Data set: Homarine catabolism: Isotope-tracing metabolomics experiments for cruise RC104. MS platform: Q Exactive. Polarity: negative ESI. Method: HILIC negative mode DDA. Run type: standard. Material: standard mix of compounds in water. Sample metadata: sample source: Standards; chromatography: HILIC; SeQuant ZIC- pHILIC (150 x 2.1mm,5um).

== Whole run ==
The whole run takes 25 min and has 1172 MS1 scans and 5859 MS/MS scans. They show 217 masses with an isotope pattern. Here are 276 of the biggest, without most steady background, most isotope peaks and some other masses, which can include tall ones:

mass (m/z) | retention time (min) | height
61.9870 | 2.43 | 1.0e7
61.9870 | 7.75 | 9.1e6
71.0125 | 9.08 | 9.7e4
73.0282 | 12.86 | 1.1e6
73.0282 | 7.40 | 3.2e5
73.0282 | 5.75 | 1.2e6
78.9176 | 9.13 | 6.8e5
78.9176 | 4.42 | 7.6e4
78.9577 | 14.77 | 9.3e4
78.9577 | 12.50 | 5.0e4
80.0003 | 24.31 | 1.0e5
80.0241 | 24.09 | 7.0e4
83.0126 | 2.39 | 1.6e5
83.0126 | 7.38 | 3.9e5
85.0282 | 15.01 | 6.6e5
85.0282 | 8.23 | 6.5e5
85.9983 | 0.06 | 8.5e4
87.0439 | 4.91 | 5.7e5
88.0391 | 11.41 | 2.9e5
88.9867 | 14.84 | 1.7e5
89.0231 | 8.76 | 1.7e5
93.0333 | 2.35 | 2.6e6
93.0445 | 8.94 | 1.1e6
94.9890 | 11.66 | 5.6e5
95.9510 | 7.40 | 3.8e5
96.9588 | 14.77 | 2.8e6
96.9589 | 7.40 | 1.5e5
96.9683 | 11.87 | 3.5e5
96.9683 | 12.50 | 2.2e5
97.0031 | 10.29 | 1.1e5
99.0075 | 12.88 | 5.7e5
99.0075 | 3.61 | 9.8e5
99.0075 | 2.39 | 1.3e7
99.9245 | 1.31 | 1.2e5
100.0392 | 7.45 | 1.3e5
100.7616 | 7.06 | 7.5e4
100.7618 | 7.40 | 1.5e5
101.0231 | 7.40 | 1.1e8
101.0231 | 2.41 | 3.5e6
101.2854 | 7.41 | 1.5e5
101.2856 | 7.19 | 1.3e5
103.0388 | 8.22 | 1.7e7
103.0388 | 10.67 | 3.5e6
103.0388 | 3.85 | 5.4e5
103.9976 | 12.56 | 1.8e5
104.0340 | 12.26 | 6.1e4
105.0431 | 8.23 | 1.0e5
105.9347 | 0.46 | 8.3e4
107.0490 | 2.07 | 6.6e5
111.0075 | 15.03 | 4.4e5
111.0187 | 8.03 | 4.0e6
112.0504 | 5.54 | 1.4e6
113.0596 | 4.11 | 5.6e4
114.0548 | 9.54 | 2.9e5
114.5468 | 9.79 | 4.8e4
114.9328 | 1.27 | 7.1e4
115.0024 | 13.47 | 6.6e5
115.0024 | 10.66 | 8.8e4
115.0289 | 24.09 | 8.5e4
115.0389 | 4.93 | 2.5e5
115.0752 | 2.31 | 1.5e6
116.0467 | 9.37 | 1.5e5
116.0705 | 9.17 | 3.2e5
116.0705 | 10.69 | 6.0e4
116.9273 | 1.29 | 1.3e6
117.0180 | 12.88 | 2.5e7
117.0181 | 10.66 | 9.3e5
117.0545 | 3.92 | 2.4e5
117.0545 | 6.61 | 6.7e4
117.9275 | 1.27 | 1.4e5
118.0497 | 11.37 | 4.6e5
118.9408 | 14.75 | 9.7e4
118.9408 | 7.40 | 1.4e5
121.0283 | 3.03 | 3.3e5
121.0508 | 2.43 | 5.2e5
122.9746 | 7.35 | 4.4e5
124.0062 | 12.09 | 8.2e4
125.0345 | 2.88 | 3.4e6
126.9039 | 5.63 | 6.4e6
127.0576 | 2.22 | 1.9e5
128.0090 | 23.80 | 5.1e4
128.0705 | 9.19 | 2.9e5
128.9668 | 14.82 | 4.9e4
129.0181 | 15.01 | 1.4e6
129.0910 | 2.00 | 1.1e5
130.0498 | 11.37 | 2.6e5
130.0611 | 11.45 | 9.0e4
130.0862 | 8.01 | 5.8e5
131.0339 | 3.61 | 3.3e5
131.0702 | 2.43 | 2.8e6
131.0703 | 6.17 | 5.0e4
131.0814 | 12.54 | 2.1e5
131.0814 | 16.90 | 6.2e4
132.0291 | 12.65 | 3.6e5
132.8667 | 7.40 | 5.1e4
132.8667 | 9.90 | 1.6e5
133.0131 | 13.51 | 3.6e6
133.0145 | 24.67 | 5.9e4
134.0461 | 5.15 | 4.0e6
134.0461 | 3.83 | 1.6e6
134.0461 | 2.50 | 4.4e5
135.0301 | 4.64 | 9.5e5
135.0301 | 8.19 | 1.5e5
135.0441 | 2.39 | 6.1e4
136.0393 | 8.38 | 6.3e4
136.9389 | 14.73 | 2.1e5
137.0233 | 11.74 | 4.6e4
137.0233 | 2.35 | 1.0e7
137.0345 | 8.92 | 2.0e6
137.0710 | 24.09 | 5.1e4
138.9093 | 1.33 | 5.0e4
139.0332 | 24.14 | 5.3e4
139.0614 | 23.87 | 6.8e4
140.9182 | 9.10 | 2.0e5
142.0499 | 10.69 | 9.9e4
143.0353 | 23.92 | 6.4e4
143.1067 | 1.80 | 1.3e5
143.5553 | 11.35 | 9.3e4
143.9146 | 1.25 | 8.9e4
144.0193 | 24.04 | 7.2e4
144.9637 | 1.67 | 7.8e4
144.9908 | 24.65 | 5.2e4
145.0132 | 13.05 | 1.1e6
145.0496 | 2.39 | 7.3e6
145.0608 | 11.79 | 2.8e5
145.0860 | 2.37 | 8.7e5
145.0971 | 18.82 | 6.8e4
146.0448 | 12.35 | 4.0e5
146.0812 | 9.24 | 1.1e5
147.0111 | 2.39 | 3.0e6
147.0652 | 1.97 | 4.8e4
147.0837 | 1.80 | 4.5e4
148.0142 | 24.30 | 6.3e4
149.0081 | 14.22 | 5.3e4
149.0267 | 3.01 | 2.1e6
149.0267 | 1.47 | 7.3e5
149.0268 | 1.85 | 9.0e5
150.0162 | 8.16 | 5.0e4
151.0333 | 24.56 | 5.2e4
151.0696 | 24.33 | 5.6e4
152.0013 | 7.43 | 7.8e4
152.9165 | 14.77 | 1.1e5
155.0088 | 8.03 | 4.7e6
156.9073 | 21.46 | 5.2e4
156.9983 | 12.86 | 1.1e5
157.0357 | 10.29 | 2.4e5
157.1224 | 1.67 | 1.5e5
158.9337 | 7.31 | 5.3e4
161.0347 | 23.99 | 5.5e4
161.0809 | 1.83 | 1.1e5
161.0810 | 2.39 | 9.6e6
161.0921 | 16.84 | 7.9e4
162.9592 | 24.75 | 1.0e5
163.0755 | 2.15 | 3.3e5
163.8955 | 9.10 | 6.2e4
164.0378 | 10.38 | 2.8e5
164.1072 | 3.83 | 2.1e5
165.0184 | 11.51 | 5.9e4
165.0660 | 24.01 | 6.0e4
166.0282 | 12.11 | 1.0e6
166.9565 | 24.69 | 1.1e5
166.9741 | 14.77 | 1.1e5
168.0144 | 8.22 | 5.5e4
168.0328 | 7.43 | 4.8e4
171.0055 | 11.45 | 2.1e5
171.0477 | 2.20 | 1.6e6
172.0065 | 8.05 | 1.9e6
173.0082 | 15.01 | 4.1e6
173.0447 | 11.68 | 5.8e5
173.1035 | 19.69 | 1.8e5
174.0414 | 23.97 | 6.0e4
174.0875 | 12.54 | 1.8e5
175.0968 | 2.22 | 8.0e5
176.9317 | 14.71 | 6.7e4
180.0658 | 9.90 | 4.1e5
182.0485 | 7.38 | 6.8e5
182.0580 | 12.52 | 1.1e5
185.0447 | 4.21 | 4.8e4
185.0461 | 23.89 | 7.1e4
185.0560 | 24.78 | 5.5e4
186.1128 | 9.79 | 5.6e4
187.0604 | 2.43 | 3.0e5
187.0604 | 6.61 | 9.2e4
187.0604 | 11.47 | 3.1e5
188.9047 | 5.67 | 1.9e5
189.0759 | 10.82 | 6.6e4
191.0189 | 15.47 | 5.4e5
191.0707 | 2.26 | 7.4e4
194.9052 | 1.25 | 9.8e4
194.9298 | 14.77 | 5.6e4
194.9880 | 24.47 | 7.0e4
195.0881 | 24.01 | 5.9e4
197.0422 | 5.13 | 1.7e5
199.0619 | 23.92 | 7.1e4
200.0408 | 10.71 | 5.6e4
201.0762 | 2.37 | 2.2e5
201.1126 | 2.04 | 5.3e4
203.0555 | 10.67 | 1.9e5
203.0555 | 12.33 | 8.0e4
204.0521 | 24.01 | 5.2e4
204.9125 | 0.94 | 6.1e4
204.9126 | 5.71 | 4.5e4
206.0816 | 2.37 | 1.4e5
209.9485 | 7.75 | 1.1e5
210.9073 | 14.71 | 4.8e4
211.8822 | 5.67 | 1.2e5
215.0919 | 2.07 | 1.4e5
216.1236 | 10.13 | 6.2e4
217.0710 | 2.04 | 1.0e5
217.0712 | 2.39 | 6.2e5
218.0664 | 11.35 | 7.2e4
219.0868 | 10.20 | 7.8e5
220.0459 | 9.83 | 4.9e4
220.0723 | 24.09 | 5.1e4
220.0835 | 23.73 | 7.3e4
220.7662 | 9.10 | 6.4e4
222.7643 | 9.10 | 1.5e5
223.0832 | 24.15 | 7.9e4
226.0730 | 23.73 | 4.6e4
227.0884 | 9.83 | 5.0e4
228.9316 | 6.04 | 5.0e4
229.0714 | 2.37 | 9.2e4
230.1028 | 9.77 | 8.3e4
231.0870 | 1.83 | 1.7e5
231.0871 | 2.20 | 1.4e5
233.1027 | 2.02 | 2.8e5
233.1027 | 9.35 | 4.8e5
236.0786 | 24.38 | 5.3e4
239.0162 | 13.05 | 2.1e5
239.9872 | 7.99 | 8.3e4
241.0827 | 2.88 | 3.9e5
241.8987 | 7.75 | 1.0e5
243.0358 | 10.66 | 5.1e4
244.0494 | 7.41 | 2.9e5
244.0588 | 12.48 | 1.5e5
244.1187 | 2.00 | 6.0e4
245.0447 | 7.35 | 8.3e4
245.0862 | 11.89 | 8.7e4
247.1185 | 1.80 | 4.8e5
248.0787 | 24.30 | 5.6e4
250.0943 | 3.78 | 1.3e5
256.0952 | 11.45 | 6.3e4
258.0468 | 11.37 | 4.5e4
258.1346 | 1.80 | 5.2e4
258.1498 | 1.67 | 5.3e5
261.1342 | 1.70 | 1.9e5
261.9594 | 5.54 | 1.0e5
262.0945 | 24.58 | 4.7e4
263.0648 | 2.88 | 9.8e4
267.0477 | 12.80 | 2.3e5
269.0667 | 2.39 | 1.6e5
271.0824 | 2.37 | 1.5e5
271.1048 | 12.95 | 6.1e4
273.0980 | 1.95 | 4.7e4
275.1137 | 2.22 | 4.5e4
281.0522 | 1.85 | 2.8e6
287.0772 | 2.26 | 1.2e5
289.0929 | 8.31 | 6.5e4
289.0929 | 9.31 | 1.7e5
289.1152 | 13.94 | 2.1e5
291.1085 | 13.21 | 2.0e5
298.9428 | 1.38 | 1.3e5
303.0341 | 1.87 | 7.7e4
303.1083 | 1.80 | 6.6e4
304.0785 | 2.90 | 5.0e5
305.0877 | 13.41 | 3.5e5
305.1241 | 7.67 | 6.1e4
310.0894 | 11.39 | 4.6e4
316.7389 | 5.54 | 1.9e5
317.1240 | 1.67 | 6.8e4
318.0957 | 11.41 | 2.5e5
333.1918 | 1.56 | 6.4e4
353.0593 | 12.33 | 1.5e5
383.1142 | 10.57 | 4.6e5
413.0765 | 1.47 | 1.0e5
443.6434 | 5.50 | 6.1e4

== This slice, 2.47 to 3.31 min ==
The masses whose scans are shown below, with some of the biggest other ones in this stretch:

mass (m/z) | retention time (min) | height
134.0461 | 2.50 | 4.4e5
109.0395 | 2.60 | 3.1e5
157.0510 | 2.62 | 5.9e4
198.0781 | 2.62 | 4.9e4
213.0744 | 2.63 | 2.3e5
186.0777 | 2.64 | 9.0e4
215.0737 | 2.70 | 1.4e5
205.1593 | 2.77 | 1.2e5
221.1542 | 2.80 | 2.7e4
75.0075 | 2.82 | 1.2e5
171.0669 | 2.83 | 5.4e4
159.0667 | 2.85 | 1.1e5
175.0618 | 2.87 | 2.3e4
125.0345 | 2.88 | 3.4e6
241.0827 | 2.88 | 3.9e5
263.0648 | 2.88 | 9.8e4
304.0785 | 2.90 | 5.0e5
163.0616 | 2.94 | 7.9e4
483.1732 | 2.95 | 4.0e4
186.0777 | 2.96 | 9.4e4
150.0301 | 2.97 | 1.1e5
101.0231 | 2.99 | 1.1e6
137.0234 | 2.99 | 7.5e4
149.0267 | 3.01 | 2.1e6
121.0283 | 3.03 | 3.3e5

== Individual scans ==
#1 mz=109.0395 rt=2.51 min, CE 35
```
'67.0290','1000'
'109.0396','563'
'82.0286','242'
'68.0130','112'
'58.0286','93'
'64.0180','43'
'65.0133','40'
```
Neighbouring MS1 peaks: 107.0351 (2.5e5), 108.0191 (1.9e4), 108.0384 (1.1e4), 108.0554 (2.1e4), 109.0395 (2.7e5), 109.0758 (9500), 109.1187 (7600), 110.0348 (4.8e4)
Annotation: Precursor loses HCN to 82.0286, C2H2O to 67.0290. Low-mass fragments fit 82.0286 C4H4NO-, 68.0130 C3H2NO-, 67.0290 C3H3N2-.

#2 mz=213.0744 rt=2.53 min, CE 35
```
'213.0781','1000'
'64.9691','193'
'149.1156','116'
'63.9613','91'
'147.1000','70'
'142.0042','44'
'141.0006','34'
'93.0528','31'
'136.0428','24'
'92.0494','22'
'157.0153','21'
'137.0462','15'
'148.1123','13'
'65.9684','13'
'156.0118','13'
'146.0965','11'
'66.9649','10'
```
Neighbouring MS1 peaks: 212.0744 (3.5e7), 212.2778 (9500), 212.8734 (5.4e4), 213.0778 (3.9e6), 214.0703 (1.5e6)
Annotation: Low-mass fragments fit 146.0965 C10H12N-, 92.0494 C6H6N-. The spectrum may be mixed.

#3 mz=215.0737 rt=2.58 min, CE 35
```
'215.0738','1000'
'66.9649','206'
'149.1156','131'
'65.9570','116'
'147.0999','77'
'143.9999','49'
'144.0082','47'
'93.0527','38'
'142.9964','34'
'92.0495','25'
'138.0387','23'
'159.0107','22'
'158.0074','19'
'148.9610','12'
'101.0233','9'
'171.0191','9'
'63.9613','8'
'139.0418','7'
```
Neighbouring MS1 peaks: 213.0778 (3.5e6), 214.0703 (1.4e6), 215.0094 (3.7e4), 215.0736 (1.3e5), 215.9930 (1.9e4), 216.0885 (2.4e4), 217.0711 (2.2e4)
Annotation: Precursor loses C4H8 to 159.0107.

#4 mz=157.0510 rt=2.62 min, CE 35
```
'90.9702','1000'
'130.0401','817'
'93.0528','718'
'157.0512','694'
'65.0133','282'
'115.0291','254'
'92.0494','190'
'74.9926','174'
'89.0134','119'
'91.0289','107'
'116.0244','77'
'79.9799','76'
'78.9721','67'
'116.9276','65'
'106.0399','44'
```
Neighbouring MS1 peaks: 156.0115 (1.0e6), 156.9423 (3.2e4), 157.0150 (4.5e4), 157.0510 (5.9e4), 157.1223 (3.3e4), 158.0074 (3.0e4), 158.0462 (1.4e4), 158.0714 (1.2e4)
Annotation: Ion formula probably C8H5N4-. This ion alone may not settle the call. The spectrum may be mixed.

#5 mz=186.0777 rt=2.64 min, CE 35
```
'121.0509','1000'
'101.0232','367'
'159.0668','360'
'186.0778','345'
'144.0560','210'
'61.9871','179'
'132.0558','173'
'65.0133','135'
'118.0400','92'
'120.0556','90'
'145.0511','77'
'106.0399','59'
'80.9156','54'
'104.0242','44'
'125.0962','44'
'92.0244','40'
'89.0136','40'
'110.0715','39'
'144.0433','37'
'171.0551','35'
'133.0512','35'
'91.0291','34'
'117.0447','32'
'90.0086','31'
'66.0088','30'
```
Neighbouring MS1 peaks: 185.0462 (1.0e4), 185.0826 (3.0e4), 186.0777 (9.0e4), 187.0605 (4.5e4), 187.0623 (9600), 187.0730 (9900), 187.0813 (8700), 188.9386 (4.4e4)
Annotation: Ion formula C9H8N5-; adduct and structure open. A better scan would help confirm this.
Peak formulas, by exact mass:
  65.0133 C3HN2-
  106.0399 C5H4N3- (loss of C4H4N2)
  118.0400 C6H4N3- (loss of C3H4N2)
  120.0556 C6H6N3- (loss of C3H2N2)
  121.0509 C5H5N4- (loss of C4H3N)
  132.0558 C7H6N3- (loss of C2H2N2)
  144.0560 C8H6N3- (loss of CH2N2)
  145.0511 C7H5N4- (loss of C2H3N)
  159.0668 C8H7N4- (loss of HCN)
  186.0778 C9H8N5- precursor

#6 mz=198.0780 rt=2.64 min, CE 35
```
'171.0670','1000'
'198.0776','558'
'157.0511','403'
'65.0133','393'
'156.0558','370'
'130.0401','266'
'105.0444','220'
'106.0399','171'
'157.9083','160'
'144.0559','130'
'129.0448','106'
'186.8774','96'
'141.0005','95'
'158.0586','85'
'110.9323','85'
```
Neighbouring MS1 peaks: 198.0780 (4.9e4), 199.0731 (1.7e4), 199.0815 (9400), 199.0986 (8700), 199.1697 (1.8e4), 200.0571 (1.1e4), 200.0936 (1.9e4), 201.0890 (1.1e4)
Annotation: Ion C10H8N5-, likely [M-H]- of C10H9N5; structure open.
Peak formulas, by exact mass:
  65.0133 C3HN2-
  105.0444 C6H5N2- (loss of C4H3N3)
  106.0399 C5H4N3- (loss of C5H4N2)
  129.0448 C8H5N2- (loss of C2H3N3)
  130.0401 C7H4N3- (loss of C3H4N2)
  144.0559 C8H6N3- (loss of C2H2N2)
  156.0558 C9H6N3- (loss of CH2N2)
  157.0511 C8H5N4- (loss of C2H3N)
  171.0670 C9H7N4- (loss of HCN)
  198.0776 C10H8N5- precursor

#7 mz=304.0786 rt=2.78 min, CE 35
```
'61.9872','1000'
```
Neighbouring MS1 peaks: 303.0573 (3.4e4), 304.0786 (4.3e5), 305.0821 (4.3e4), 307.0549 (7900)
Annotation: Formula candidates: C11H18N3O3S2- 0.10.

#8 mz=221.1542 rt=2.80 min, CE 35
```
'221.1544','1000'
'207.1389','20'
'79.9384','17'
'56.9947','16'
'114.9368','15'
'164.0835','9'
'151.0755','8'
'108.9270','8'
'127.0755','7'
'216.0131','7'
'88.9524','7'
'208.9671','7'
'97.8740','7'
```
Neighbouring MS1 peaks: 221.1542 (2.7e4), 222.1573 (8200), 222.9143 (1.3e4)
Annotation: Ion formula probably C14H21O2-.

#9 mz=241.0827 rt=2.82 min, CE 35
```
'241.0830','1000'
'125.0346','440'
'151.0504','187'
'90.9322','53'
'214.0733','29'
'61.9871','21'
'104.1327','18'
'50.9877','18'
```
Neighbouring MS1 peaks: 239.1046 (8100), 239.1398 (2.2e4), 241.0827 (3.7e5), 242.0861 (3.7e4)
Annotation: Formula candidates: C10H13N2O5- 0.87. If right, neutral C10H14N2O5, [M-H]-. Under C10H13N2O5-: fragments: 151.0504 C7H7N2O2-, 125.0346 C5H5N2O2-.

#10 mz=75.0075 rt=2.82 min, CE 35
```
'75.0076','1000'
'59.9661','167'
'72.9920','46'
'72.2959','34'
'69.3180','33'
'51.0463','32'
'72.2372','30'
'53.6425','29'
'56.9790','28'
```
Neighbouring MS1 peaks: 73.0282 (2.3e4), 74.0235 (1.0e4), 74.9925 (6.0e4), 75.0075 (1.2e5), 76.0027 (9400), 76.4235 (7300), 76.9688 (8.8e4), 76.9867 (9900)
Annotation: Likely inorganic or metal-containing ion. A better scan would help confirm this.

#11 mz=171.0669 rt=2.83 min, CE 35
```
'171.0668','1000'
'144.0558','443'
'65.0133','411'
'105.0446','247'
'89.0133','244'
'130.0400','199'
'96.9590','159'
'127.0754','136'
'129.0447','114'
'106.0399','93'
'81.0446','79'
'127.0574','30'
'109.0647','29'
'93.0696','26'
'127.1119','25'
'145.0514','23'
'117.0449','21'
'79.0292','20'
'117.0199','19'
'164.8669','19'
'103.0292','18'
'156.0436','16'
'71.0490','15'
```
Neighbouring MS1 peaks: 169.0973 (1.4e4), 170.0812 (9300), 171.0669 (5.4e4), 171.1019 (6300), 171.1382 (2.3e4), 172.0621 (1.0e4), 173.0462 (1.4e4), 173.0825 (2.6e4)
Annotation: Formula candidates: C9H7N4- 0.52. Under C9H7N4-: assigned product ions: 145.0514 C7H5N4-, 144.0558 C8H6N3-, 130.0400 C7H4N3-, 129.0447 C8H5N2-, 117.0449 C7H5N2-, 106.0399 C5H4N3-, 105.0446 C6H5N2-, 79.0292 C4H3N2-, 65.0133 C3HN2-. Precursor loses HCN to 144.0558.

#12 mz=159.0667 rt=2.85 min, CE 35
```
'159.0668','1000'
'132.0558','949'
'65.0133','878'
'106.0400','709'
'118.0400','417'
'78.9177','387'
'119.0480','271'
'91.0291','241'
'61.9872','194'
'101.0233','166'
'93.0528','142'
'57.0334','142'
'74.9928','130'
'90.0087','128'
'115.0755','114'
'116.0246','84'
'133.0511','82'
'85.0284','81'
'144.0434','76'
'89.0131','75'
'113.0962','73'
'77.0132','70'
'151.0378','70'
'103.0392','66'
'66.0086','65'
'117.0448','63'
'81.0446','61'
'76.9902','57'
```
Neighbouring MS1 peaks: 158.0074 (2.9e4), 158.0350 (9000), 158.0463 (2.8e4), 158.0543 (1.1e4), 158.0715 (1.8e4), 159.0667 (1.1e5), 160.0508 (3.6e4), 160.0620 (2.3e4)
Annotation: Ion formula C8H7N4-; adduct and structure open.
Peak formulas, by exact mass:
  65.0133 C3HN2- (loss of C5H6N2)
  77.0132 C4HN2- (loss of C4H6N2)
  81.0446 C4H5N2- (loss of C4H2N2)
  90.0087 C4N3- (loss of C4H7N)
  91.0291 C5H3N2- (loss of C3H4N2)
  106.0400 C5H4N3- (loss of C3H3N)
  117.0448 C7H5N2- (loss of CH2N2)
  118.0400 C6H4N3- (loss of C2H3N)
  119.0480 C6H5N3-•
  132.0558 C7H6N3- (loss of HCN)
  133.0511 C6H5N4- (loss of C2H2)
  159.0668 C8H7N4- precursor

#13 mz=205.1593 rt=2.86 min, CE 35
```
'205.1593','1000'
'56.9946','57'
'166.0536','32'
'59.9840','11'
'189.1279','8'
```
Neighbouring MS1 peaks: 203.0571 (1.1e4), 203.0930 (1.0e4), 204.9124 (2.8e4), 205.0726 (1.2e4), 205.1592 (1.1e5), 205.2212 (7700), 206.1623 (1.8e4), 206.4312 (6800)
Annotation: Ion formula probably C14H21O-. May be an in-source fragment.

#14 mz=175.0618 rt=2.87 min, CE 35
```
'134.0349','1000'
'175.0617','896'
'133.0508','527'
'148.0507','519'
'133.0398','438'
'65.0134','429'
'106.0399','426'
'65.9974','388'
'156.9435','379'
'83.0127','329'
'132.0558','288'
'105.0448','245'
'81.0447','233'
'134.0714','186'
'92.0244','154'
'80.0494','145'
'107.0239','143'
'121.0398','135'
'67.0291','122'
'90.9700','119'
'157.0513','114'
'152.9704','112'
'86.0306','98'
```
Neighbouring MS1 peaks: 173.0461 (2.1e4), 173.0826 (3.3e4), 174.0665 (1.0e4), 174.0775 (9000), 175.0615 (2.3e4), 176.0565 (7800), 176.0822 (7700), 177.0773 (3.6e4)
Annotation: Ion formula C8H7N4O-; adduct and structure open.
Peak formulas, by exact mass:
  65.0134 C3HN2-
  65.9974 C3NO-
  67.0291 C3H3N2-
  80.0494 C5H6N- (loss of C3HN3O)
  81.0447 C4H5N2- (loss of C4H2N2O)
  92.0244 C4H2N3- (loss of C4H5NO)
  105.0448 C6H5N2- (loss of C2H2N2O)
  106.0399 C5H4N3- (loss of C3H3NO)
  107.0239 C5H3N2O- (loss of C3H4N2)
  121.0398 C6H5N2O- (loss of C2H2N2)
  132.0558 C7H6N3- (loss of HNCO)
  133.0398 C7H5N2O- (loss of CH2N2)
  133.0508 C6H5N4- (loss of C2H2O)
  134.0349 C6H4N3O- (loss of C2H3N)
  148.0507 C7H6N3O- (loss of HCN)
  157.0513 C8H5N4- (loss of H2O)
  175.0617 C8H7N4O- precursor

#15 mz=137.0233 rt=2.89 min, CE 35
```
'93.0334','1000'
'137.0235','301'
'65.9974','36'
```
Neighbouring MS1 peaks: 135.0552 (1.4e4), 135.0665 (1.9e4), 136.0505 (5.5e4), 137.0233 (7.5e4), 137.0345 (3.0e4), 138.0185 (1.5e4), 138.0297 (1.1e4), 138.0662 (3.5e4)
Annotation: Ion formula C7H5O3-; adduct and structure open.
Peak formulas, by exact mass:
  93.0334 C6H5O- (loss of CO2)
  137.0235 C7H5O3- precursor

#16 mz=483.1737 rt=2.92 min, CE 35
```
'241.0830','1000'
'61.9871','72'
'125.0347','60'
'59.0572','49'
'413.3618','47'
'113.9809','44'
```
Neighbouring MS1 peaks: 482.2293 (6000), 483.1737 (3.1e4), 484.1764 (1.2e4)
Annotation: Ion formula probably C20H27N4O10-. This ion alone may not settle the call.
Peak formulas, by exact mass:
  125.0347 C5H5N2O2-

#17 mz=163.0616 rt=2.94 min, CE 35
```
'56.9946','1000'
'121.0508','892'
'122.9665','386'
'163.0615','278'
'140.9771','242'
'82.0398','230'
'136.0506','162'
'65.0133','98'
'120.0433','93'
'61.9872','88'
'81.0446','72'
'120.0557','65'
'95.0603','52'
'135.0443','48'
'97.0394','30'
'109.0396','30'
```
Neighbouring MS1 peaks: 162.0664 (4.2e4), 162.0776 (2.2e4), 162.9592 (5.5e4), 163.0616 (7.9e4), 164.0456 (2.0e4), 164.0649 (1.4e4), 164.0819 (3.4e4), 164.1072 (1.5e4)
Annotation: Ion formula probably C7H7N4O-. This ion alone may not settle the call.

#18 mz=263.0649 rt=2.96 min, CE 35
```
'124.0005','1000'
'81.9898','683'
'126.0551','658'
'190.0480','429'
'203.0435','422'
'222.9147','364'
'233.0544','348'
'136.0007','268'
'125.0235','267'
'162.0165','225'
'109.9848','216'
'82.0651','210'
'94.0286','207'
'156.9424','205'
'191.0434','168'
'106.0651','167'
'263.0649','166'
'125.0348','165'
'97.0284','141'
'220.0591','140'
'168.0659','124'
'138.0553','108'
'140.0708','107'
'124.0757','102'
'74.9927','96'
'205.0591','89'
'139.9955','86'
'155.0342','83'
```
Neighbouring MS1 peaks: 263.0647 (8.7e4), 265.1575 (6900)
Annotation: Tentatively Thymidine, Cc1cn(C2CC(O)C(CO)O2)c(=O)[nH]c1=O or a related isomer (C10H14N2O5, [M+Na-2H]-). This ion alone may not settle the call.
Peak formulas, by exact mass:
  81.9898 CHNNaO2-
  82.0651 C5H8N-
  94.0286 C5H4NO-
  97.0284 C5H5O2-
  106.0651 C7H8N-
  109.9848 C2HNNaO3-
  124.0005 C3H3NNaO3-
  124.0757 C7H10NO-
  125.0235 C6H5O3-
  125.0348 C5H5N2O2-
  126.0551 C6H8NO2-
  136.0007 C4H3NNaO3-
  138.0553 C7H8NO2-
  139.9955 C3H3NNaO4-
  140.0708 C7H10NO2-
  155.0342 C7H7O4-
  162.0165 C6H5NNaO3-
  168.0659 C8H10NO3- (loss of C2H2NNaO2)
  203.0435 C10H7N2O3-
  205.0591 C10H9N2O3-
  263.0649 C10H12N2NaO5- precursor

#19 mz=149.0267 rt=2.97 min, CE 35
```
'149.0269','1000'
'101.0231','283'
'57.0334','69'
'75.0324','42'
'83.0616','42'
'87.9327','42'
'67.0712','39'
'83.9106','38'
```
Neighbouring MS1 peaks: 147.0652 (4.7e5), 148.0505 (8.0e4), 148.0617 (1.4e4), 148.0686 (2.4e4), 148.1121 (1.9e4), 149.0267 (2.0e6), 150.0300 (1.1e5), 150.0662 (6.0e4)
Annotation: [M-H]- of C5H10O3S; best candidate, uncertain: 2-hydroxy-4-(methylthio)butanoate, CSCCC(O)C(=O)O.
Ranked candidates for C5H10O3S [M-H]-:
  2-hydroxy-4-(methylthio)butanoate, CSCCC(O)C(=O)O (0.56)
  none of these (0.44)
Peak formulas, by exact mass:
  57.0334 C3H5O- (loss of C2H4O2S)
  101.0231 C4H5O3- (loss of CH4S)
  149.0269 C5H9O3S- precursor

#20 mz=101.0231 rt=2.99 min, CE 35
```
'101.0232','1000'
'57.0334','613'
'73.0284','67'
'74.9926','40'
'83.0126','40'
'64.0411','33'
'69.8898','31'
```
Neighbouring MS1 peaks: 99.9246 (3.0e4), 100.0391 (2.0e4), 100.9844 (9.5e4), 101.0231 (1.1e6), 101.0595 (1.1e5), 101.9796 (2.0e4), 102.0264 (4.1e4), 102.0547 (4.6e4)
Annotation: Ion formula C4H5O3-; adduct and structure open.
Peak formulas, by exact mass:
  57.0334 C3H5O- (loss of CO2)
  73.0284 C3H5O2- (loss of CO)
  83.0126 C4H3O2- (loss of H2O)
  101.0232 C4H5O3- precursor

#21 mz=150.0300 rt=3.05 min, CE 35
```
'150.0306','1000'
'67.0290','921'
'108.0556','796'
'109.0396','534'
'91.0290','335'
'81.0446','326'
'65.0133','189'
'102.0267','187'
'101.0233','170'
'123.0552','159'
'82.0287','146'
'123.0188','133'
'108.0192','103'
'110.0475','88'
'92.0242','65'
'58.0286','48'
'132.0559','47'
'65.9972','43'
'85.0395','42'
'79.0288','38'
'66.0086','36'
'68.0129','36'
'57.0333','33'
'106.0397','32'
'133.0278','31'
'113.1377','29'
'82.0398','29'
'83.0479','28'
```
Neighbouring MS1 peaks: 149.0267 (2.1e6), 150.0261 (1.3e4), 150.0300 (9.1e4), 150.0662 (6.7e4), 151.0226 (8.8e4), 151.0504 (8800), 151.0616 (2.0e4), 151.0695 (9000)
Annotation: Precursor loses HCN to 123.0188, C2H2O to 108.0192, CH4S to 102.0267. Low-mass fragments fit 101.0233 C4H5O3-, 91.0290 C5H3N2-, 82.0287 C4H4NO-, 67.0290 C3H3N2-, 58.0286 C2H4NO-.

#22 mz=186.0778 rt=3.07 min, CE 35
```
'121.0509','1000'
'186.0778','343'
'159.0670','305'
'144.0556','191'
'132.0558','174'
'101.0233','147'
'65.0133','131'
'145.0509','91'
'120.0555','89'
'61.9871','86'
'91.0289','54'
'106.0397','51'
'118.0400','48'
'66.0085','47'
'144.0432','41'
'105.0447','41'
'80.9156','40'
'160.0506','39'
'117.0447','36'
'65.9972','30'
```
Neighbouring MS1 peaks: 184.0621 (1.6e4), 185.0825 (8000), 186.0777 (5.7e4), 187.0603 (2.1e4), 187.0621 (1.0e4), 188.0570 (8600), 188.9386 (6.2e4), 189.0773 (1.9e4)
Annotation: Ion formula probably C9H8N5-. This spectrum alone may not be enough to confirm it.
Peak formulas, by exact mass:
  65.0133 C3HN2-
  91.0289 C5H3N2- (loss of C4H5N3)
  105.0447 C6H5N2- (loss of C3H3N3)
  106.0397 C5H4N3- (loss of C4H4N2)
  118.0400 C6H4N3- (loss of C3H4N2)
  120.0555 C6H6N3- (loss of C3H2N2)
  121.0509 C5H5N4- (loss of C4H3N)
  132.0558 C7H6N3- (loss of C2H2N2)
  144.0556 C8H6N3- (loss of CH2N2)
  145.0509 C7H5N4- (loss of C2H3N)
  159.0670 C8H7N4- (loss of HCN)
  186.0778 C9H8N5- precursor

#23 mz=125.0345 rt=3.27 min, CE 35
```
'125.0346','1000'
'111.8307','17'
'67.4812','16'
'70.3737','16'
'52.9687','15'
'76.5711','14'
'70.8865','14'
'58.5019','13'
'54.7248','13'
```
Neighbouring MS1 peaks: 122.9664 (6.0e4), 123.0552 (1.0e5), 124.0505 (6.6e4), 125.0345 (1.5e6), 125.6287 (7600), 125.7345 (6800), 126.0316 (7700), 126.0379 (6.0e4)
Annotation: Ion formula C5H5N2O2-; adduct and structure open. May be an in-source fragment.

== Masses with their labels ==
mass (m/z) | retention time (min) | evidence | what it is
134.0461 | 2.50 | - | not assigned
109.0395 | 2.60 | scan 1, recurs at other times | not assigned (perhaps background, or a peak's tail)
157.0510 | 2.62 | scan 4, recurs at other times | tentatively C8H5N4- (the spectrum may be mixed) (perhaps background, or a peak's tail)
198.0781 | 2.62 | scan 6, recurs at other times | probably C10H9N5 [M-H]- (perhaps background, or a peak's tail)
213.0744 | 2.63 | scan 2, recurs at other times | not assigned (perhaps background, or a peak's tail)
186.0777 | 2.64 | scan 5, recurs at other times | probably C9H8N5- (perhaps background, or a peak's tail)
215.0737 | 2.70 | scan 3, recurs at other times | not assigned (perhaps background, or a peak's tail)
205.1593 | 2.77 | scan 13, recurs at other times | tentatively C14H21O- (perhaps background, or a peak's tail)
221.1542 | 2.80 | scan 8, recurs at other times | tentatively C14H21O2- (perhaps background, or a peak's tail)
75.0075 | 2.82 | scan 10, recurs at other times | probably an inorganic or metal-containing ion (perhaps background, or a peak's tail)
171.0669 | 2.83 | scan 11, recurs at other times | not assigned (perhaps background, or a peak's tail)
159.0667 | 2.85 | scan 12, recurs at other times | C8H7N4- (perhaps background, or a peak's tail)
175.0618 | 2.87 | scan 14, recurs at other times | C8H7N4O- (perhaps background, or a peak's tail)
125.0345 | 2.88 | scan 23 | probably C5H5N2O2-
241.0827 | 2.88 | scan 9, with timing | probably [M-H]- of the molecule that gives 263.0648 (tentatively Thymidine or an isomer)
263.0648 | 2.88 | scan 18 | tentatively Thymidine or an isomer, C10H14N2O5 [M+Na-2H]-
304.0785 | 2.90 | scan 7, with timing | probably [M+NO3]- of the molecule that gives 263.0648 (tentatively Thymidine or an isomer)
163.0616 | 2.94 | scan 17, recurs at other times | tentatively C7H7N4O- (perhaps background, or a peak's tail)
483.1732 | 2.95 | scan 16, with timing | probably [2M-H]- of the molecule that gives 263.0648 (tentatively Thymidine or an isomer)
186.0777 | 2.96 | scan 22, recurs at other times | tentatively C9H8N5- (perhaps background, or a peak's tail)
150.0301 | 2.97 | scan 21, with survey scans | probably an isotope peak of 149.0267
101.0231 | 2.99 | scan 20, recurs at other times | C4H5O3- (perhaps background, or a peak's tail)
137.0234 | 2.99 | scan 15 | C7H5O3-
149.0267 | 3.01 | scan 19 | tentatively 2-hydroxy-4-(methylthio)butanoate, C5H10O3S [M-H]-
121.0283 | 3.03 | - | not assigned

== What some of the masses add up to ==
- At 2.88 min, 4 masses probably come from one molecule, tentatively Thymidine or an isomer (C10H14N2O5): 263.0648 [M+Na-2H]-, 241.0827 [M-H]-, 304.0785 [M+NO3]- and 483.1732 [2M-H]-.